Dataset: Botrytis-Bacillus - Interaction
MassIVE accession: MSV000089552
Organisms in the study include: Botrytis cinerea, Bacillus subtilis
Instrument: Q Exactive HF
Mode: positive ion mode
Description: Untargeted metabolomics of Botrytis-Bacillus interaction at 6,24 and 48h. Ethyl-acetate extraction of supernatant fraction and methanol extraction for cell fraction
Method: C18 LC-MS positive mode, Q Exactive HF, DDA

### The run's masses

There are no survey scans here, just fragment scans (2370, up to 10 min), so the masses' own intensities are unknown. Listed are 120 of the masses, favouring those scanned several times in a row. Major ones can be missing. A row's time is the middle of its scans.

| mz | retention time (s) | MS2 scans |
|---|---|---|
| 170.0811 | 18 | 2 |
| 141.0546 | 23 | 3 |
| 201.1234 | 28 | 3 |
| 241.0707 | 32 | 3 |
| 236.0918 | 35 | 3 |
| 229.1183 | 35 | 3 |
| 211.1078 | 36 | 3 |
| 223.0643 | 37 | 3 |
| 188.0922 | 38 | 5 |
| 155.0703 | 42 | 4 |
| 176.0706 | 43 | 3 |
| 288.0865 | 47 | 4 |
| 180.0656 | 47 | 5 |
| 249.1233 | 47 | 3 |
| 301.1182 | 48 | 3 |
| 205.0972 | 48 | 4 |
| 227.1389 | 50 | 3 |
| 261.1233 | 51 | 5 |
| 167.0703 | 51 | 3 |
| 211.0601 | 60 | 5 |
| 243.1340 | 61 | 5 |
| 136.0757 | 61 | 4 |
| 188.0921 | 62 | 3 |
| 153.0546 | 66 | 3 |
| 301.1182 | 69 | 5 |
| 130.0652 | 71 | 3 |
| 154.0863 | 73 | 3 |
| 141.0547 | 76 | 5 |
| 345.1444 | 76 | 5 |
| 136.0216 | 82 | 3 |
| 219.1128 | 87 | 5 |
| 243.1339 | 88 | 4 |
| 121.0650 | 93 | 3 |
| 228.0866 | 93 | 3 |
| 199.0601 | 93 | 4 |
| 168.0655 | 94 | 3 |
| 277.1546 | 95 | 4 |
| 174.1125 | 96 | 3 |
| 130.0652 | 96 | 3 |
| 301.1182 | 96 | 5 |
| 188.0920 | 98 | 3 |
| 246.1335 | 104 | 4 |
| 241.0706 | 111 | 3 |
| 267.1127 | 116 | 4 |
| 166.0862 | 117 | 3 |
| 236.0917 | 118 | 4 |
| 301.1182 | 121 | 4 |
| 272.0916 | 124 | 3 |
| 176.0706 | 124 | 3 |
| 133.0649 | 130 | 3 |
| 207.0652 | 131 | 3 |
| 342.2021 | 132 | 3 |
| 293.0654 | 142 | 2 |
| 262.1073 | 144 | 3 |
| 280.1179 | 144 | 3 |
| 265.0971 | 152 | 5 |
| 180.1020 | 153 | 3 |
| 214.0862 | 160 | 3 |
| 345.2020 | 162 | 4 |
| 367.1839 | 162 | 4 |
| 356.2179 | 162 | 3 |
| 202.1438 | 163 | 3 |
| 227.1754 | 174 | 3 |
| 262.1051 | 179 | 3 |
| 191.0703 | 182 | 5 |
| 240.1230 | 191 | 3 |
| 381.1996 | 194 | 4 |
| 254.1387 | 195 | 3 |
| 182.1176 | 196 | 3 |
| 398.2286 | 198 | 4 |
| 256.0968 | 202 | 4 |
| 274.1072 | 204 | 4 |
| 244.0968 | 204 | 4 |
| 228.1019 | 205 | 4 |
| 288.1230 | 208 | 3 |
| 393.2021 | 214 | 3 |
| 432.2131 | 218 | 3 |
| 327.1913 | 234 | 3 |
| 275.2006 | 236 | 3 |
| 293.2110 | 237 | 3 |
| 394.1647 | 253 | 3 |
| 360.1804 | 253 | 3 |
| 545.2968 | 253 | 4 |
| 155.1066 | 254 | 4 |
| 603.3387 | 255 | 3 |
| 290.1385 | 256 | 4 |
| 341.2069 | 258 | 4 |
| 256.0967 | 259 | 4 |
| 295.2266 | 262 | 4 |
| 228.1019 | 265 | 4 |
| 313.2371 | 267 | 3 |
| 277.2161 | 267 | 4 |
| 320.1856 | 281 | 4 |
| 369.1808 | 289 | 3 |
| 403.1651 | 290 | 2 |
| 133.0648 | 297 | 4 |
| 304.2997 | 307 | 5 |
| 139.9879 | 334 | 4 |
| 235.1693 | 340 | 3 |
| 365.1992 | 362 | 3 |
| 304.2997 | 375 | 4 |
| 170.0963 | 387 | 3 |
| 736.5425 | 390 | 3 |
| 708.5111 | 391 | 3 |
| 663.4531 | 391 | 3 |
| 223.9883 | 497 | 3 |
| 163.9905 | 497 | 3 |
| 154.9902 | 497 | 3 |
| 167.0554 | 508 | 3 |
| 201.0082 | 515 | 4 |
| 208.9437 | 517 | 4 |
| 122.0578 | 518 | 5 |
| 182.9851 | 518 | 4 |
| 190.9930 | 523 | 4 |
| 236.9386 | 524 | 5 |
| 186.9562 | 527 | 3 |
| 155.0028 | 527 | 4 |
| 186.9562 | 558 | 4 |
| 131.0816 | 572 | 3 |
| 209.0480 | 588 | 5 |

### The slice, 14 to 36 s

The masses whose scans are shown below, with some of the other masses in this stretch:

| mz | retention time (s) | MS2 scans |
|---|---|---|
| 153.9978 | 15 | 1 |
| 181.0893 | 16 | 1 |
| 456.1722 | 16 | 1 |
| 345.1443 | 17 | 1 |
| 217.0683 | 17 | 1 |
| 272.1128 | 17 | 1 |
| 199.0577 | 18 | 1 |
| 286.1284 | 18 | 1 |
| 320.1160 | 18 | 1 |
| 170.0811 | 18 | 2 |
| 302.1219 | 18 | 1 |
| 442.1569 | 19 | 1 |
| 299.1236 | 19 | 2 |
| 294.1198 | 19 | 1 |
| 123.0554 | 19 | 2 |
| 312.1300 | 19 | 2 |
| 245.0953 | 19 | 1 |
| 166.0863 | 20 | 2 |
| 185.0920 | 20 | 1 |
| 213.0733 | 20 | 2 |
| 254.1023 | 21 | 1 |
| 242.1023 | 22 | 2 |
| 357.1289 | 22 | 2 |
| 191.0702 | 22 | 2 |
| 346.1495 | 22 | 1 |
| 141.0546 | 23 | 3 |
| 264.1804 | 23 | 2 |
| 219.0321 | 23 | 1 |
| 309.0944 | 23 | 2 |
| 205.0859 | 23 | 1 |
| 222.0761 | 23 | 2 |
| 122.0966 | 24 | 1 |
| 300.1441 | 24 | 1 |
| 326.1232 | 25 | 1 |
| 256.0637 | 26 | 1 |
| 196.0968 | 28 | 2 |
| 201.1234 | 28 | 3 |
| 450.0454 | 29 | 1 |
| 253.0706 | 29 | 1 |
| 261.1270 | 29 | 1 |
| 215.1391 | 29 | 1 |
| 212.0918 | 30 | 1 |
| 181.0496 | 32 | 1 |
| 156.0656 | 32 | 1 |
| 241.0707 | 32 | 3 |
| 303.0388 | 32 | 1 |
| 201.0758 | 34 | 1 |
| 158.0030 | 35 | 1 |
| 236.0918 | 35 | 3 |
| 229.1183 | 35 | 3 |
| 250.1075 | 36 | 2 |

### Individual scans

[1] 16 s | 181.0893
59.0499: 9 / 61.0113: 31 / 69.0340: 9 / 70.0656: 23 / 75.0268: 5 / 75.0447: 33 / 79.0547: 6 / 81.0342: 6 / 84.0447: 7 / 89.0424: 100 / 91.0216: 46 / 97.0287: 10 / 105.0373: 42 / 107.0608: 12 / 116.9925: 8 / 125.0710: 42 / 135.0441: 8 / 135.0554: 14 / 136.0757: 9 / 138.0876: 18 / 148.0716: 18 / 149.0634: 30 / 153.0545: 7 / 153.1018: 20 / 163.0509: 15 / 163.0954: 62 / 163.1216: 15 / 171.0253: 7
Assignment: Precursor loses CH4O to 149.0634. Small ions: 75.0447 C3H7O2+.

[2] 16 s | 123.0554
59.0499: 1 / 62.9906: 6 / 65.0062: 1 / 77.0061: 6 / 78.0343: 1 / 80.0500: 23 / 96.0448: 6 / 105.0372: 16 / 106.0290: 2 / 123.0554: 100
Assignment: Best structure, with high confidence: Nicotinamide, NC(=O)c1cccnc1 (C6H6N2O, [M+H]+). Estimated probability 0.96. Class: Pyridines and derivatives.
Candidates for C6H6N2O [M+H]+, with the chance of each: Nicotinamide, NC(=O)c1cccnc1 (0.96) | not listed (0.04)
Peaks: 80.0500 C5H6N+ loss of HNCO | 96.0448 C5H6NO+ loss of HCN | 106.0290 C6H4NO+ loss of NH3 | 123.0554 C6H7N2O+ precursor

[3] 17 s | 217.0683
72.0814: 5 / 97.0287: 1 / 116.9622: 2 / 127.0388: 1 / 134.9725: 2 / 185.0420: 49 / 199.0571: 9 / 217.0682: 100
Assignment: C7H14NaO6+; most likely C7H14O6 as [M+Na]+. No structure assigned. Estimated probability 0.99.
Candidates for C7H14O6 [M+Na]+, with the chance of each: Methyl beta-galactoside, COC1OC(CO)C(O)C(O)C1O (0.06) | methyl alpha-fructofuranoside, COC1(CO)OC(CO)C(O)C1O (0.03) | 3-O-Methyl-d-glucose, COC(C(O)C=O)C(O)C(O)CO (0.03) | not listed (0.88)
Peaks: 185.0420 C6H10NaO5+ loss of CH4O | 217.0682 C7H14NaO6+ precursor

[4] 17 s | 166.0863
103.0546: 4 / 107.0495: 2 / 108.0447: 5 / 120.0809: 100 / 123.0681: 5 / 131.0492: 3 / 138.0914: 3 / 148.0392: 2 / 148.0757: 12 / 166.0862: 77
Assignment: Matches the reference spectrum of Phenylalanine. Formula C9H11NO2, ion [M+H]+, structure NC(Cc1ccccc1)C(=O)O. (Carboxylic acids and derivatives).
Peaks: 103.0546 C8H7+ loss of CH5NO2 | 107.0495 C7H7O+ loss of C2H5NO | 120.0809 C8H10N+ loss of CH2O2 | 131.0492 C9H7O+ loss of H2O + NH3 | 166.0862 C9H12NO2+ precursor

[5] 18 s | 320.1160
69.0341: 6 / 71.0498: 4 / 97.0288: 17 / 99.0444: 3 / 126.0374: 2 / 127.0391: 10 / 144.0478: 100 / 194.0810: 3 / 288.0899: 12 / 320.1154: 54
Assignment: Best formula C13H21NO6S as [M+H]+; not identified further.
Peaks: 69.0341 C4H5O+ | 71.0498 C4H7O+ | 97.0288 C5H5O2+ | 127.0391 C6H7O3+ | 144.0478 C6H10NOS+ | 288.0899 C12H18NO5S+ loss of CH4O | 320.1154 C13H22NO6S+ precursor

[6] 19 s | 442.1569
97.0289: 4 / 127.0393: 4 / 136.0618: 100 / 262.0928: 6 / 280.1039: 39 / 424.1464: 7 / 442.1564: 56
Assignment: C17H24N5O9+; most likely C17H23N5O9 as [M+H]+. No structure assigned. Estimated probability 0.91.
Peaks: 97.0289 C5H5O2+ | 136.0618 C5H6N5+ | 262.0928 C10H16NO7+ | 424.1464 C17H22N5O8+ loss of H2O | 442.1564 C17H24N5O9+ precursor

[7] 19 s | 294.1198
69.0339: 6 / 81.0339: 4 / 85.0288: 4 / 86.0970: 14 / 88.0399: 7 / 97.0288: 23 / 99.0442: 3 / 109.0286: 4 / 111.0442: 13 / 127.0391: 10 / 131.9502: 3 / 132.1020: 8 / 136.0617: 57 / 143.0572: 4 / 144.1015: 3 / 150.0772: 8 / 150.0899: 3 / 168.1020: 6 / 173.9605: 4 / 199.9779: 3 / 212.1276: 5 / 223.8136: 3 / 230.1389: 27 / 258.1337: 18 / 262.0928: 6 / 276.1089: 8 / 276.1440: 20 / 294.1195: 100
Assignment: Best ion formula, uncertain: C12H16N5O4+. Estimated probability 0.59. Class: Purine nucleosides.
Peaks: 69.0339 C4H5O+ | 81.0339 C5H5O+ | 85.0288 C4H5O2+ | 86.0970 C5H12N+ | 88.0399 C3H6NO2+ | 97.0288 C5H5O2+ | 99.0442 C5H7O2+ | 109.0286 C6H5O2+ | 111.0442 C6H7O2+ | 127.0391 C6H7O3+ | 143.0572 C4H7N4O2+ | 168.1020 C9H14NO2+ | 276.1089 C12H14N5O3+ loss of H2O | 294.1195 C12H16N5O4+ precursor

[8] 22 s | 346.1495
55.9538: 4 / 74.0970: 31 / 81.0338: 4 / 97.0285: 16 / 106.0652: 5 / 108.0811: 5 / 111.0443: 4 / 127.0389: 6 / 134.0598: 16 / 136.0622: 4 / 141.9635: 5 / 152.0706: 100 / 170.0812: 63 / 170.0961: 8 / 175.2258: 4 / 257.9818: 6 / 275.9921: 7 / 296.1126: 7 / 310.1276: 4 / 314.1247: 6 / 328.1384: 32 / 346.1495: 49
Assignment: C15H24NO8+; most likely C15H23NO8 as [M+H]+. No structure assigned. Estimated probability 0.95.
Peaks: 74.0970 C4H12N+ | 97.0285 C5H5O2+ | 106.0652 C7H8N+ | 108.0811 C7H10N+ | 111.0443 C6H7O2+ | 127.0389 C6H7O3+ | 134.0598 C8H8NO+ | 152.0706 C8H10NO2+ | 170.0812 C8H12NO3+ | 170.0961 C12H12N+ | 296.1126 C14H18NO6+ | 314.1247 C14H20NO7+ loss of CH4O | 346.1495 C15H24NO8+ precursor

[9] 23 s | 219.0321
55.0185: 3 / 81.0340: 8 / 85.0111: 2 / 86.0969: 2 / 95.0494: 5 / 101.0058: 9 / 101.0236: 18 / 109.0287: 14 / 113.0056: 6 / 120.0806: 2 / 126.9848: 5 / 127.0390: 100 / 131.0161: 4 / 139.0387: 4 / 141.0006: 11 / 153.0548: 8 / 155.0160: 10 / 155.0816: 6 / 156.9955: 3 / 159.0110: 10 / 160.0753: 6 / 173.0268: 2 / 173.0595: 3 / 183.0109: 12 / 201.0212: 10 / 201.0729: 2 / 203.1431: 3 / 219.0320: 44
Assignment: Best ion formula, uncertain: C8H11O5S+. Estimated probability 0.82.
Peaks: 81.0340 C5H5O+ | 95.0494 C6H7O+ | 101.0058 C4H5OS+ | 101.0236 C4H5O3+ | 109.0287 C6H5O2+ | 113.0056 C5H5OS+ | 126.9848 C5H3O2S+ loss of C3H8O3 | 127.0390 C6H7O3+ loss of C2H4O2S | 131.0161 C5H7O2S+ loss of C3H4O3 | 139.0387 C7H7O3+ loss of CH4O2S | 141.0006 C6H5O2S+ loss of C2H6O3 | 153.0548 C8H9O3+ loss of H2O2S | 155.0160 C7H7O2S+ loss of CH2O2 + H2O | 159.0110 C6H7O3S+ loss of C2H4O2 | 183.0109 C8H7O3S+ loss of 2 H2O | 201.0212 C8H9O4S+ loss of H2O | 219.0320 C8H11O5S+ precursor

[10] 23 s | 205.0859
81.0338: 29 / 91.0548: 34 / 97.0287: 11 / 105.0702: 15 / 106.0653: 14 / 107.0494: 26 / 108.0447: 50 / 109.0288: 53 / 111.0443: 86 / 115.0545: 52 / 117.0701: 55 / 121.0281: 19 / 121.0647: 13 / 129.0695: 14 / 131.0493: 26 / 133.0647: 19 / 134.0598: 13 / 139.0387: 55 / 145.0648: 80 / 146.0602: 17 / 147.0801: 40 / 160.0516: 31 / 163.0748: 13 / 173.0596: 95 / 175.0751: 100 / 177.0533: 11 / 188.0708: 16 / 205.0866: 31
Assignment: Composition C12H13O3+; not identified further. Estimated probability 1.00.
Peaks: 81.0338 C5H5O+ | 91.0548 C7H7+ | 97.0287 C5H5O2+ | 105.0702 C8H9+ | 107.0494 C7H7O+ loss of C5H6O2 | 109.0288 C6H5O2+ loss of C6H8O | 111.0443 C6H7O2+ loss of C6H6O | 115.0545 C9H7+ loss of C3H6O3 | 117.0701 C9H9+ loss of C3H4O3 | 121.0281 C7H5O2+ loss of C5H8O | 121.0647 C8H9O+ loss of C4H4O2 | 129.0695 C10H9+ loss of C2H4O3 | 131.0493 C9H7O+ loss of C3H6O2 | 133.0647 C9H9O+ loss of C3H4O2 | 139.0387 C7H7O3+ loss of C5H6 | 145.0648 C10H9O+ loss of C2H4O2 | 147.0801 C10H11O+ loss of C2H2O2 | 160.0516 C10H8O2+• | 163.0748 C10H11O2+ loss of C2H2O | 173.0596 C11H9O2+ loss of CH4O | 175.0751 C11H11O2+ loss of CH2O | 205.0866 C12H13O3+ precursor

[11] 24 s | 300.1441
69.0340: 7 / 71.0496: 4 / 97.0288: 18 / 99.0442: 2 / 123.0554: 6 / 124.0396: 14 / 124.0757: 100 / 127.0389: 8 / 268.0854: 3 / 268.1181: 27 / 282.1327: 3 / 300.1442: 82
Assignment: C14H22NO6+; most likely C14H21NO6 as [M+H]+. No structure assigned. Estimated probability 0.84.
Peaks: 69.0340 C4H5O+ | 71.0496 C4H7O+ | 97.0288 C5H5O2+ | 124.0396 C6H6NO2+ | 124.0757 C7H10NO+ | 127.0389 C6H7O3+ | 268.1181 C13H18NO5+ loss of CH4O | 300.1442 C14H22NO6+ precursor

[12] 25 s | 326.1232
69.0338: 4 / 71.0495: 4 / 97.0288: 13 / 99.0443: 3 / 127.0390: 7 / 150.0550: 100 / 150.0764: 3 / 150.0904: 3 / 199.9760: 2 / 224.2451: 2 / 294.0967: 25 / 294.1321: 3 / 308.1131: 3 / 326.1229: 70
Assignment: Composition C15H20NO7+; not identified further. Estimated probability 0.98.
Peaks: 69.0338 C4H5O+ | 97.0288 C5H5O2+ | 127.0390 C6H7O3+ | 150.0550 C8H8NO2+ | 326.1229 C15H20NO7+ precursor

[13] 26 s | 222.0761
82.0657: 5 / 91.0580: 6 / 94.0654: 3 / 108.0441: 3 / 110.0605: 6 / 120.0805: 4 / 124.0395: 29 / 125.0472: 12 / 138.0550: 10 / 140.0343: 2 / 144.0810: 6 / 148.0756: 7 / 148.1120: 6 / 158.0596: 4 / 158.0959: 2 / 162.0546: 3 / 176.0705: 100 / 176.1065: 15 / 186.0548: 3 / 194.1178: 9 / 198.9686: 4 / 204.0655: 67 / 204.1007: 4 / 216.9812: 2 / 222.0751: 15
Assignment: C11H12NO4+; most likely C11H11NO4 as [M+H]+. No structure assigned. Estimated probability 0.95.
Peaks: 82.0657 C5H8N+ | 110.0605 C6H8NO+ | 120.0805 C8H10N+ | 124.0395 C6H6NO2+ loss of C5H6O2 | 125.0472 C6H7NO2+• | 138.0550 C7H8NO2+ loss of C4H4O2 | 144.0810 C10H10N+ loss of CH2O4 | 148.0756 C9H10NO+ loss of C2H2O3 | 158.0596 C10H8NO+ loss of CH2O2 + H2O | 176.0705 C10H10NO2+ loss of CH2O2 | 204.0655 C11H10NO3+ loss of H2O | 222.0751 C11H12NO4+ precursor

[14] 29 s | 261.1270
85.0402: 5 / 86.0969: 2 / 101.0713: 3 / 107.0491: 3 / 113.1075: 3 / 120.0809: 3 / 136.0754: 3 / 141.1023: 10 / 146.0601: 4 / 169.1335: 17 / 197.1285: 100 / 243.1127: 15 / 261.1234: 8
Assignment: C11H21N2O3S+; most likely C11H20N2O3S as [M+H]+. No structure assigned. Estimated probability 0.96. Class: Carboxylic acids and derivatives.
Peaks: 85.0402 C3H5N2O+ | 141.1023 C7H13N2O+ | 169.1335 C9H17N2O+ loss of C2H4O2S | 197.1285 C10H17N2O2+ loss of CH4OS

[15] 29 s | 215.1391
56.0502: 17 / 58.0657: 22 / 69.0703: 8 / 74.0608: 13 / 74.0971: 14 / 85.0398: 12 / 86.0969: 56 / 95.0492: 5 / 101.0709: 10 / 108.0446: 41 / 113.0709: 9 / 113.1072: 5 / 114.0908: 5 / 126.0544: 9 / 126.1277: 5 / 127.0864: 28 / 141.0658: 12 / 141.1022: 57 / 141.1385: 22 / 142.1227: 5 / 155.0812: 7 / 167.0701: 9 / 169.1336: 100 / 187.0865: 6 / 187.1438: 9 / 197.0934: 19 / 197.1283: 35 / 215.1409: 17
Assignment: C10H19N2O3+; most likely C10H18N2O3 as [M+H]+. No structure assigned. Estimated probability 0.95.
Candidates for C10H18N2O3 [M+H]+, with the chance of each: CC(C)CC1NC(=O)C(C(C)O)NC1=O (0.20) | 3-butan-2-yl-6-(1-hydroxyethyl)piperazine-2,5-dione, CCC(C)C1NC(=O)C(C(C)O)NC1=O (in silico) (0.08) | not listed (0.72)
Peaks: 56.0502 C3H6N+ | 58.0657 C3H8N+ | 69.0703 C5H9+ | 74.0608 C3H8NO+ | 74.0971 C4H12N+ | 85.0398 C3H5N2O+ | 86.0969 C5H12N+ | 95.0492 C6H7O+ | 101.0709 C4H9N2O+ | 108.0446 C6H6NO+ | 113.0709 C5H9N2O+ | 113.1072 C6H13N2+ | 114.0908 C6H12NO+ | 126.0544 C6H8NO2+ loss of C4H11NO | 126.1277 C8H16N+ loss of C2H3NO3 | 127.0864 C6H11N2O+ loss of C4H8O2 | 141.0658 C6H9N2O2+ loss of C4H10O | 141.1022 C7H13N2O+ loss of C3H6O2 | 141.1385 C8H17N2+ loss of C2H2O3 | 142.1227 C8H16NO+ loss of C2H3NO2 | 155.0812 C7H11N2O2+ loss of C3H8O | 169.1336 C9H17N2O+ loss of CH2O2 | 187.1438 C9H19N2O2+ loss of CO | 197.1283 C10H17N2O2+ loss of H2O | 215.1409 C10H19N2O3+ precursor

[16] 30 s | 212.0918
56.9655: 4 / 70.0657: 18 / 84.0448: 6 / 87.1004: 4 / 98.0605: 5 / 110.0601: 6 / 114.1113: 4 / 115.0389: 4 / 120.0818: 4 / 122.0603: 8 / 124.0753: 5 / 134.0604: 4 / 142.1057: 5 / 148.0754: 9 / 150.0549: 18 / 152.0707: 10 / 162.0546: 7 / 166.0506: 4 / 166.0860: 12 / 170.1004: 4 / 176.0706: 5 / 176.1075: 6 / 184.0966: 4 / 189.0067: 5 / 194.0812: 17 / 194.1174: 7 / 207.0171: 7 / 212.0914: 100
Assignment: Composition C10H14NO4+; not identified further. Estimated probability 0.99.
Peaks: 70.0657 C4H8N+ | 84.0448 C4H6NO+ | 98.0605 C5H8NO+ | 110.0601 C6H8NO+ | 115.0389 C5H7O3+ loss of C5H7NO | 120.0818 C8H10N+ loss of C2H4O4 | 122.0603 C7H8NO+ loss of C3H6O3 | 124.0753 C7H10NO+ loss of C3H4O3 | 134.0604 C8H8NO+ loss of C2H6O3 | 148.0754 C9H10NO+ loss of CH2O2 + H2O | 150.0549 C8H8NO2+ loss of C2H6O2 | 152.0707 C8H10NO2+ loss of C2H4O2 | 162.0546 C9H8NO2+ | 166.0506 C8H8NO3+ loss of C2H6O | 166.0860 C9H12NO2+ loss of CH2O2 | 176.0706 C10H10NO2+ loss of 2 H2O | 184.0966 C9H14NO3+ loss of CO | 194.0812 C10H12NO3+ loss of H2O | 212.0914 C10H14NO4+ precursor

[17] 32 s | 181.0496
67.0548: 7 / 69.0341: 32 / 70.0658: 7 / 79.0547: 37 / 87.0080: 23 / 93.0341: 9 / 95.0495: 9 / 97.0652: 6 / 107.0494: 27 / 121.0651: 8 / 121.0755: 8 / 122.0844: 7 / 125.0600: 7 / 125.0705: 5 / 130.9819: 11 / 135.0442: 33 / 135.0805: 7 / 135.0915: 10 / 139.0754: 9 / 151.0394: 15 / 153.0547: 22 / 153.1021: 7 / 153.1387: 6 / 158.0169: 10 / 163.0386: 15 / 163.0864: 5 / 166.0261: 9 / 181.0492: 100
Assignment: Level 4: C9H9O4+.
Peaks: 67.0548 C5H7+ | 69.0341 C4H5O+ | 79.0547 C6H7+ | 87.0080 C3H3O3+ loss of C6H6O | 93.0341 C6H5O+ loss of C3H4O3 | 95.0495 C6H7O+ loss of C3H2O3 | 97.0652 C6H9O+ loss of C3O3 | 107.0494 C7H7O+ loss of C2H2O3 | 125.0600 C7H9O2+ loss of C2O2 | 135.0442 C8H7O2+ loss of CH2O2 | 151.0394 C8H7O3+ loss of CH2O | 153.0547 C8H9O3+ loss of CO | 163.0386 C9H7O3+ loss of H2O | 166.0261 C8H6O4+• | 181.0492 C9H9O4+ precursor

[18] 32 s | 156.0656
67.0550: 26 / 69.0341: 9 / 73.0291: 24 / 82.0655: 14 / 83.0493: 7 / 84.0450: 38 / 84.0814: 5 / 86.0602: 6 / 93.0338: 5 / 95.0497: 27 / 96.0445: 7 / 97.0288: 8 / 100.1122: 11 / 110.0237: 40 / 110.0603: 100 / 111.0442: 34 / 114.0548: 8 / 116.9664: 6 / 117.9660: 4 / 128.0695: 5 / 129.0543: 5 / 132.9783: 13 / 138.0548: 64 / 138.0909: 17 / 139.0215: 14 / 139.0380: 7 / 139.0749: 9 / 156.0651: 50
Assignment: Composition C7H10NO3+; not identified further. Estimated probability 0.98.
Peaks: 67.0550 C5H7+ loss of C2H3NO3 | 69.0341 C4H5O+ loss of C3H5NO2 | 73.0291 C3H5O2+ loss of C4H5NO | 82.0655 C5H8N+ loss of C2H2O3 | 83.0493 C5H7O+ loss of C2H3NO2 | 84.0450 C4H6NO+ loss of C3H4O2 | 84.0814 C5H10N+ loss of C2O3 | 86.0602 C4H8NO+ loss of C3H2O2 | 93.0338 C6H5O+ loss of CH5NO2 | 95.0497 C6H7O+ loss of CH3NO2 | 96.0445 C5H6NO+ loss of C2H4O2 | 97.0288 C5H5O2+ loss of C2H5NO | 110.0237 C5H4NO2+ loss of C2H6O | 110.0603 C6H8NO+ loss of CH2O2 | 111.0442 C6H7O2+ loss of CH3NO | 114.0548 C5H8NO2+ loss of C2H2O | 129.0543 C6H9O3+ loss of HCN | 138.0548 C7H8NO2+ loss of H2O | 156.0651 C7H10NO3+ precursor

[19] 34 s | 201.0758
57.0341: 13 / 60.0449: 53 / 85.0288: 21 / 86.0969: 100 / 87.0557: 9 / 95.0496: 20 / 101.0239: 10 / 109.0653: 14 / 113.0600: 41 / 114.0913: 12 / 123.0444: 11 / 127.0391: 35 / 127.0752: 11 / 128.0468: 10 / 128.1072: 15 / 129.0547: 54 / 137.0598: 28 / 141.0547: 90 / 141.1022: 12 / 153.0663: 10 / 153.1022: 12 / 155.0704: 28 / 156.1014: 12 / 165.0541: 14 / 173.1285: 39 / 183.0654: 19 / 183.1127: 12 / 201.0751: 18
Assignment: Precursor loses H2O to 183.0654, CH2O2 to 155.0704, C2H4O2 to 141.0547, CH2O2 + H2O to 137.0598. Small ions: 155.0704 C8H11O3+, 153.0663 C7H9N2O2+, 141.0547 C7H9O3+, 129.0547 C6H9O3+, 127.0752 C7H11O2+, 127.0391 C6H7O3+, 123.0444 C7H7O2+, 113.0600 C6H9O2+, 109.0653 C7H9O+, 101.0239 C4H5O3+, 95.0496 C6H7O+, 85.0288 C4H5O2+, 60.0449 C2H6NO+.

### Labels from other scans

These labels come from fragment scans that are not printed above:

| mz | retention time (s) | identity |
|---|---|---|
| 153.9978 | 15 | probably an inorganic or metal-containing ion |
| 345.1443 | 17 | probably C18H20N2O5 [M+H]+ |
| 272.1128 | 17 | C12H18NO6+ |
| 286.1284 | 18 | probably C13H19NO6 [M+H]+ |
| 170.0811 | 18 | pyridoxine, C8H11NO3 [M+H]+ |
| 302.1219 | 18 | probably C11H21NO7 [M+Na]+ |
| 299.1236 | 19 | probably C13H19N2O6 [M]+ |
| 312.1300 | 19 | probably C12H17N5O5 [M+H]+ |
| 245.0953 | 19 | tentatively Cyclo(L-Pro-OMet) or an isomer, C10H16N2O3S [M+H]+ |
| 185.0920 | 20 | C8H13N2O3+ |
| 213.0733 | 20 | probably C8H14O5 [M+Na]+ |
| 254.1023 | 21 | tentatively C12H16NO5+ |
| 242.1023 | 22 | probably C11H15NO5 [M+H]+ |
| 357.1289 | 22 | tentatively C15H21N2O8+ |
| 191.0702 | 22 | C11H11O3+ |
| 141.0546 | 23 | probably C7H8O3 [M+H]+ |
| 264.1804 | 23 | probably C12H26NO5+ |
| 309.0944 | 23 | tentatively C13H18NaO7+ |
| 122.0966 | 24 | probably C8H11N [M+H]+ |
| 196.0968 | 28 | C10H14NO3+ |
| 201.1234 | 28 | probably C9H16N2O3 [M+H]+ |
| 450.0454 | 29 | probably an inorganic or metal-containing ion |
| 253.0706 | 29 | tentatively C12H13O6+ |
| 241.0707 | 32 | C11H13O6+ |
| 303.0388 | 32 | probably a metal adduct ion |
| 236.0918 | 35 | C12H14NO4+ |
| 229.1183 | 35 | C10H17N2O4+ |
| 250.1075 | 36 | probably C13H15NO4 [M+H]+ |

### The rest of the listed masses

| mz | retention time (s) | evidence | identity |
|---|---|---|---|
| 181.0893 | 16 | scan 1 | unknown |
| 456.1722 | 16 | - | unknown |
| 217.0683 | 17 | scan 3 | probably C7H14O6 [M+Na]+ |
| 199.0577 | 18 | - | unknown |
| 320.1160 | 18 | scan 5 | probably C13H21NO6S [M+H]+ |
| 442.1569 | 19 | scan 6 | probably C17H23N5O9 [M+H]+ |
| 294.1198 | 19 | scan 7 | tentatively C12H16N5O4+ |
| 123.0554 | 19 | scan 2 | Nicotinamide, C6H6N2O [M+H]+ |
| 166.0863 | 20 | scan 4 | putatively Phenylalanine, C9H11NO2 [M+H]+ |
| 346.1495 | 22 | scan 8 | probably C15H23NO8 [M+H]+ |
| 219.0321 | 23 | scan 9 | tentatively C8H11O5S+ |
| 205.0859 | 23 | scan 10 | C12H13O3+ |
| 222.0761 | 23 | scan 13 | probably C11H11NO4 [M+H]+ |
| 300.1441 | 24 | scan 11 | probably C14H21NO6 [M+H]+ |
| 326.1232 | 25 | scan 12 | C15H20NO7+ |
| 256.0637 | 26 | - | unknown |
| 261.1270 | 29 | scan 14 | probably C11H20N2O3S [M+H]+ |
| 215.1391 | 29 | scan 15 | probably C10H18N2O3 [M+H]+ |
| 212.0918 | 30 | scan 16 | C10H14NO4+ |
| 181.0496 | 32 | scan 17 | C9H9O4+ |
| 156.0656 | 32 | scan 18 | C7H10NO3+ |
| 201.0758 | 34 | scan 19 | unknown |
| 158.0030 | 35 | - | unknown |